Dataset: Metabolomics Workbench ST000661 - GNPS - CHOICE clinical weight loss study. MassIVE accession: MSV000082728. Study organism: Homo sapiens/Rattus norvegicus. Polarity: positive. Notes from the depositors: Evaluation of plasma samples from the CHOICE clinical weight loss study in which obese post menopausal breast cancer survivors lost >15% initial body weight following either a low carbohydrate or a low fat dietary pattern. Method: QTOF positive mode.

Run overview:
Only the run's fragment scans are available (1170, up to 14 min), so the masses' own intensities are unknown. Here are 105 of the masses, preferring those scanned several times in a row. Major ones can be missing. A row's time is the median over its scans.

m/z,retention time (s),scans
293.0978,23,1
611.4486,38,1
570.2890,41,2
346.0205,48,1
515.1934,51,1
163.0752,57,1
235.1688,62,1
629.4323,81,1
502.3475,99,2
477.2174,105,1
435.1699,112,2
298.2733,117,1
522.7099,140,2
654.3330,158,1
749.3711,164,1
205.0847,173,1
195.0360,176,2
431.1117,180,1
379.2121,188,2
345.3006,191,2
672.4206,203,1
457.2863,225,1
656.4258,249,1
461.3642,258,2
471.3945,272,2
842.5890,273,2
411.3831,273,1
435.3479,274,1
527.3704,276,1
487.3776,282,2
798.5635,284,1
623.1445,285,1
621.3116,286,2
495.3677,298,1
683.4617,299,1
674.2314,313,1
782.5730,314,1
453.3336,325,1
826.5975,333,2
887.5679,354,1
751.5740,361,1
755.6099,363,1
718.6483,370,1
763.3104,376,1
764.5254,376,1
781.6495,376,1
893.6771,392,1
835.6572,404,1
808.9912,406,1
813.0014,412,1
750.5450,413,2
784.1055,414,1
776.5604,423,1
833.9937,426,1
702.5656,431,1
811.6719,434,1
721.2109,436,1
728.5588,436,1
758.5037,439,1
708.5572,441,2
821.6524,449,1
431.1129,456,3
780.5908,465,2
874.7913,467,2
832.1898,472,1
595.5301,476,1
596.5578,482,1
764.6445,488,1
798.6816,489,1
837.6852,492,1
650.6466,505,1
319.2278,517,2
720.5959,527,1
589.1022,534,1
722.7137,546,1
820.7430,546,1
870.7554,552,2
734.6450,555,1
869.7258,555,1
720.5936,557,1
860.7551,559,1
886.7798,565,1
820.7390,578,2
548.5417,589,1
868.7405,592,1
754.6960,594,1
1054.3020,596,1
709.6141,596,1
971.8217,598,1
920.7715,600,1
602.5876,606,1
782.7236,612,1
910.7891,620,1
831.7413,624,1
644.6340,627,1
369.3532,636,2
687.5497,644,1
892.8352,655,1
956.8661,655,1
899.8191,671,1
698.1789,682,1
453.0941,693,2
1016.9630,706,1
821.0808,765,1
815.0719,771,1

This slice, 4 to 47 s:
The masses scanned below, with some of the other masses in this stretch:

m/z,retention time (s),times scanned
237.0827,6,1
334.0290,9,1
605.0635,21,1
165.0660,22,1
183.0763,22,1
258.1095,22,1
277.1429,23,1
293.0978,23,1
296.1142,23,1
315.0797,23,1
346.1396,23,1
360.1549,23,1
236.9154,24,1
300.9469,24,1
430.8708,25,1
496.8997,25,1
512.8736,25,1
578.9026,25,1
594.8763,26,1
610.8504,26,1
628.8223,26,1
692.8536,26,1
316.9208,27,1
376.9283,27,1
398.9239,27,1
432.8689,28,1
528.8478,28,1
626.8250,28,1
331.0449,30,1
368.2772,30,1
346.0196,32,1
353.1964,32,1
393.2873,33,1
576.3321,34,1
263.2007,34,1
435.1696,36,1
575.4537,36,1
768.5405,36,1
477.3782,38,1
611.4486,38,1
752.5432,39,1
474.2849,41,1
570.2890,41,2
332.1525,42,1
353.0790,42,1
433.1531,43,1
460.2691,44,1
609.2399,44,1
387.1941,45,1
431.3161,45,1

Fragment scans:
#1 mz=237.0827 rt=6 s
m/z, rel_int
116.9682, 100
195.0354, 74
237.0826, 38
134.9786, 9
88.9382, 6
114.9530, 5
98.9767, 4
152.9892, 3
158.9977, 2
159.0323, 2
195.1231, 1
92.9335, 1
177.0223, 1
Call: Reads as inorganic or metal-containing ion.

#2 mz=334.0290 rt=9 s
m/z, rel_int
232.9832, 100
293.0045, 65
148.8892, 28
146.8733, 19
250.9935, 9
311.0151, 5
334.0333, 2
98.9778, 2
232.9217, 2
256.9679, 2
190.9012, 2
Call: Reads as inorganic or metal-containing ion.

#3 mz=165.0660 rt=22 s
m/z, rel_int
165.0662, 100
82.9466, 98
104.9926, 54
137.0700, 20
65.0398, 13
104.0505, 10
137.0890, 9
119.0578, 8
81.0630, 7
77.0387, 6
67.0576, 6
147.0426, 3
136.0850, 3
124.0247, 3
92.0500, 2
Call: The ion is C8H9N2O2+. This ion alone may not settle the call.

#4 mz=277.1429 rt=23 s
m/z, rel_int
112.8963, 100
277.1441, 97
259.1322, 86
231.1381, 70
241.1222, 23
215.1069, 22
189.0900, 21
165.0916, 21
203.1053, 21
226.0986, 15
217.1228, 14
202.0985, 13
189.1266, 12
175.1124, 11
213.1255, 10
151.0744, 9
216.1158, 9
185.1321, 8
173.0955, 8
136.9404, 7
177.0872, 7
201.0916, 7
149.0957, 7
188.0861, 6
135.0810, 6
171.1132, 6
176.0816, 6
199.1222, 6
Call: The ion is C16H21O4+.
Annotated peaks: 277.1441 C16H21O4+ (precursor); 259.1322 C16H19O3+; 241.1222 C16H17O2+; 231.1381 C15H19O2+; 217.1228 C14H17O2+; 215.1069 C14H15O2+; 201.0916 C13H13O2+; 189.1266 C13H17O+; 189.0900 C12H13O2+; 185.1321 C14H17+; 175.1124 C12H15O+; 173.0955 C12H13O+; 165.0916 C10H13O2+; 151.0744 C9H11O2+; 149.0957 C10H13O+; 135.0810 C9H11O+

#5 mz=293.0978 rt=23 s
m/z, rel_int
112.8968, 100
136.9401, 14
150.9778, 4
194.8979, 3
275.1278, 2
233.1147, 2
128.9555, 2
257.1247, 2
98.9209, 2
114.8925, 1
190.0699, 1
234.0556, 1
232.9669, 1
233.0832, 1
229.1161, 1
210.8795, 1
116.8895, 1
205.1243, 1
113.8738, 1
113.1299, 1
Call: Reads as inorganic or metal-containing ion.

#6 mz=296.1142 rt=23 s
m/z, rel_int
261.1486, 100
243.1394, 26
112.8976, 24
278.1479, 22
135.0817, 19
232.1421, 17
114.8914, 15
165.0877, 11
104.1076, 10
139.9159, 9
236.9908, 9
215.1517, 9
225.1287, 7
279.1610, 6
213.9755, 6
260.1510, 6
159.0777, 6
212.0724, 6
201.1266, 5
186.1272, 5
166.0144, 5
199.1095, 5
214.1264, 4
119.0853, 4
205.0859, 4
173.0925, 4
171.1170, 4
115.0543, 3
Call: Fragments with one fitting formula: 135.0817 C9H11O+, 104.1076 C5H14NO+. Formula: undetermined. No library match.

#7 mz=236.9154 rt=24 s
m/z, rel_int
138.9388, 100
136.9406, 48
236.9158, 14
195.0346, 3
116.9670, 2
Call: Reads as inorganic or metal-containing ion.

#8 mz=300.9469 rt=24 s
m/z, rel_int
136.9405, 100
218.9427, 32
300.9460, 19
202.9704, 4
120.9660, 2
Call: Reads as inorganic or metal-containing ion.

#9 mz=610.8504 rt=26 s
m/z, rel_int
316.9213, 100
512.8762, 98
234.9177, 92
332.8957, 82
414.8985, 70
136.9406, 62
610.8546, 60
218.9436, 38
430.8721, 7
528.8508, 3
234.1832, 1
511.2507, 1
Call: Reads as inorganic or metal-containing ion.

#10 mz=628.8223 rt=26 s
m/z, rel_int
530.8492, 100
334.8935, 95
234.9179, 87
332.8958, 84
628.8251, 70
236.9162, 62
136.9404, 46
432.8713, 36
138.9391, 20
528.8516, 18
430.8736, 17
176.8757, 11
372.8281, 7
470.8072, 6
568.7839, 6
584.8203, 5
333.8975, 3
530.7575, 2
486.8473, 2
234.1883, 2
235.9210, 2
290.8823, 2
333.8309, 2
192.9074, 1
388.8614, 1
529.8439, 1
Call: Reads as inorganic or metal-containing ion.

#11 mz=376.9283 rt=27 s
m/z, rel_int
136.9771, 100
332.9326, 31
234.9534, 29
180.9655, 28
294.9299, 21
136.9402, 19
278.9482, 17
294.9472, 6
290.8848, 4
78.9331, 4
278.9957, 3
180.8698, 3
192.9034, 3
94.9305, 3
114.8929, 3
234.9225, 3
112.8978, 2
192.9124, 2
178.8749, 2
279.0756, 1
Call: Reads as inorganic or metal-containing ion.

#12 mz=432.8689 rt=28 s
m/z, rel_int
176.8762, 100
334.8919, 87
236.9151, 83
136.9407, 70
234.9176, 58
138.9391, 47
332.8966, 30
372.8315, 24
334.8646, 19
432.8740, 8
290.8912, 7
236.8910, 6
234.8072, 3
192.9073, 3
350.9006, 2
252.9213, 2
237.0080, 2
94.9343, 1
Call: Reads as inorganic or metal-containing ion.

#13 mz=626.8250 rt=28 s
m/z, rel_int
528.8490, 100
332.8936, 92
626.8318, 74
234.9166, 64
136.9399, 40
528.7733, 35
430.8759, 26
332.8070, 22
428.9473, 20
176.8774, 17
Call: Reads as inorganic or metal-containing ion.

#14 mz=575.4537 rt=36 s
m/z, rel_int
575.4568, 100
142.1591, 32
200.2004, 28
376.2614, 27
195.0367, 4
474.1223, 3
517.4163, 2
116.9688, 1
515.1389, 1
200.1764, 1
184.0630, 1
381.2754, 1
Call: Fragments with one fitting formula: 142.1591 C9H20N+. Candidate ion formulas, none certain: C33H59N4O4+ 0.09. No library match.

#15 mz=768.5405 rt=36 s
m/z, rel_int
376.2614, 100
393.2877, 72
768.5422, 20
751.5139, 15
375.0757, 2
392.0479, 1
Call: [2M+NH4]+ of C21H33N3O3; best candidate, uncertain: CC(C)(C)C(=O)Nc1cc(NC(=O)C(C)(C)C)cc(NC(=O)C(C)(C)C)c1. This ion alone may not settle the call.
Annotated peaks: 768.5422 C42H70N7O6+ (precursor); 751.5139 C42H67N6O6+

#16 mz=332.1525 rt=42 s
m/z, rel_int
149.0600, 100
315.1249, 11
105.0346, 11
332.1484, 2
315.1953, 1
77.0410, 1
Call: Likely Diethylene glycol dibenzoate, O=C(OCCOCCOC(=O)c1ccccc1)c1ccccc1 (C18H18O5, [M+NH4]+). Class: Benzene and substituted derivatives.
Chance of each structure for C18H18O5 [M+NH4]+: Diethylene glycol dibenzoate, O=C(OCCOCCOC(=O)c1ccccc1)c1ccccc1, p=0.87; something else, p=0.13
Annotated peaks: 332.1484 C18H22NO5+ (precursor); 315.1249 C18H19O5+; 149.0600 C9H9O2+ (piece *CCOC(=O)c1ccccc1); 105.0346 C7H5O+ benzoyl

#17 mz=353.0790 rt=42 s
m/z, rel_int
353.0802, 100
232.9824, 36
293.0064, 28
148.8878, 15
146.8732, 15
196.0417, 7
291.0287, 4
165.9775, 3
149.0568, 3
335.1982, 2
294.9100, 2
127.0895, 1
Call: Appears at about the same time as scan 16, and the two masses fit one molecule, C18H18O5, as [M+NH4]+ there and [M+K]+ here. That would make the ion C18H18KO5+.

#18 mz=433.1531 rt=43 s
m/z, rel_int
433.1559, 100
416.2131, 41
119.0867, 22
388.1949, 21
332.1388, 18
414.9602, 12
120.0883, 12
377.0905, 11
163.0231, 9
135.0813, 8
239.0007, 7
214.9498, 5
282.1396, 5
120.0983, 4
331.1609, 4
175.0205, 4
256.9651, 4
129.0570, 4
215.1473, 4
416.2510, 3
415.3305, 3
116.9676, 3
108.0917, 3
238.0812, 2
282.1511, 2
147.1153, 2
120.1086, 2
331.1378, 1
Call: Losses from the precursor: C4H8 to 377.0905. Fragments with one fitting formula: 119.0867 C9H11+. Formula: undetermined. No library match.

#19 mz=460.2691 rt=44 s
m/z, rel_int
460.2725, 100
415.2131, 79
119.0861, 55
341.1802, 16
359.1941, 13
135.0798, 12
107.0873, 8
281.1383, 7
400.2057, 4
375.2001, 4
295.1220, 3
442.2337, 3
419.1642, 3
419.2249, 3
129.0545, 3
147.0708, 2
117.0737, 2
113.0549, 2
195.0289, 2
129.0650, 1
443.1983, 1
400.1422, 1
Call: Ion formula probably C26H38NO6+.
Annotated peaks: 460.2725 C26H38NO6+ (precursor); 415.2131 C24H31O6+; 281.1383 C15H21O5+; 135.0798 C9H11O+; 119.0861 C9H11+

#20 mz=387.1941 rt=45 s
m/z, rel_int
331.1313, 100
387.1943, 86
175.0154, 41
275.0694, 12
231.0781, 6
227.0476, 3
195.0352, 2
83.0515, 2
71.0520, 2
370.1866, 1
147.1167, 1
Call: Ion formula probably C21H27N2O5+. This scan alone may not settle the call.
Annotated peaks: 387.1943 C21H27N2O5+ (precursor); 331.1313 C17H19N2O5+; 231.0781 C12H11N2O3+

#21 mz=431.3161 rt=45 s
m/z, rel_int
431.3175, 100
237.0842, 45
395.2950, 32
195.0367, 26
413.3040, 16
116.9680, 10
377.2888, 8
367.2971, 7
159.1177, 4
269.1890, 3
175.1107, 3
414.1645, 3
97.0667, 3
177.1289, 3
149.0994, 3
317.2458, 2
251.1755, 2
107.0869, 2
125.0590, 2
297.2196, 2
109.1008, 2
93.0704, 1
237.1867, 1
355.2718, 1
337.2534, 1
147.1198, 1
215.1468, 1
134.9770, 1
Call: Ion formula probably C27H43O4+.

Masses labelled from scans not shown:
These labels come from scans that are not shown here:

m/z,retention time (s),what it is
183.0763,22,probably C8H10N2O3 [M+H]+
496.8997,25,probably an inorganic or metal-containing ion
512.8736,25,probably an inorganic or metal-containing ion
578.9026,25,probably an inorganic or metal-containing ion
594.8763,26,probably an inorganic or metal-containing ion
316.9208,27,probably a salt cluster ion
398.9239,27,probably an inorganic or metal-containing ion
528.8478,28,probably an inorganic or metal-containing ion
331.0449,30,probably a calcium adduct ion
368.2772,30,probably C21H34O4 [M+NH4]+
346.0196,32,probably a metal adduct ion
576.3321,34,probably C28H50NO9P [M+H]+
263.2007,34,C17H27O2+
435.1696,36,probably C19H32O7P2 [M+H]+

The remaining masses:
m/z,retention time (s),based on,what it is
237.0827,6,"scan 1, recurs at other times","probably an inorganic or metal-containing ion (perhaps background, or a peak's tail)"
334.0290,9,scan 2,probably an inorganic or metal-containing ion
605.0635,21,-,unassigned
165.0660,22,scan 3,probably C8H9N2O2+
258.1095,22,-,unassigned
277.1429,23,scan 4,C16H21O4+
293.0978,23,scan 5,probably an inorganic or metal-containing ion
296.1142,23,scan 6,unassigned
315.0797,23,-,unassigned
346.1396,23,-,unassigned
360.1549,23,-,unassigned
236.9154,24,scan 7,probably an inorganic or metal-containing ion
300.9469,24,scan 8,probably an inorganic or metal-containing ion
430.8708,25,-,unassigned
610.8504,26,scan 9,probably an inorganic or metal-containing ion
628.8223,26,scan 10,probably an inorganic or metal-containing ion
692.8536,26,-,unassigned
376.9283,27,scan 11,probably an inorganic or metal-containing ion
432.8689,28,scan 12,probably an inorganic or metal-containing ion
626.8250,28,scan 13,probably an inorganic or metal-containing ion
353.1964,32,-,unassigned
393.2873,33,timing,"probably [M+NH4]+ of the molecule that gives 768.5405 (C21H33N3O3), usually a lab contaminant"
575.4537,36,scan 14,unassigned
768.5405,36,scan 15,"tentatively CC(C)(C)C(=O)Nc1cc(NC(=O)C(C)(C)C)cc(NC(=O)C(C)(C)C)c1, C21H33N3O3 [2M+NH4]+, usually a lab contaminant"
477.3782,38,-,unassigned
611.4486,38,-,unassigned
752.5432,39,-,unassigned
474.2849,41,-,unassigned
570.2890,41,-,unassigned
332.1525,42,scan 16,"likely Diethylene glycol dibenzoate, C18H18O5 [M+NH4]+, usually a lab contaminant"
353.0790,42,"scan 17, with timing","probably [M+K]+ of the molecule that gives 332.1525 (likely Diethylene glycol dibenzoate), usually a lab contaminant"
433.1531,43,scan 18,unassigned
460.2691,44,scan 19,tentatively C26H38NO6+
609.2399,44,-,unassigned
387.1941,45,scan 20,tentatively C21H27N2O5+
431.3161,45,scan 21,tentatively C27H43O4+

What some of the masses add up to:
- At 36 s, 2 masses probably come from one molecule, tentatively CC(C)(C)C(=O)Nc1cc(NC(=O)C(C)(C)C)cc(NC(=O)C(C)(C)C)c1 (C21H33N3O3), usually a lab contaminant: 768.5405 [2M+NH4]+ and 393.2873 [M+NH4]+.
- At 42 s, 2 masses probably come from one molecule, likely Diethylene glycol dibenzoate (C18H18O5), usually a lab contaminant: 332.1525 [M+NH4]+ and 353.0790 [M+K]+.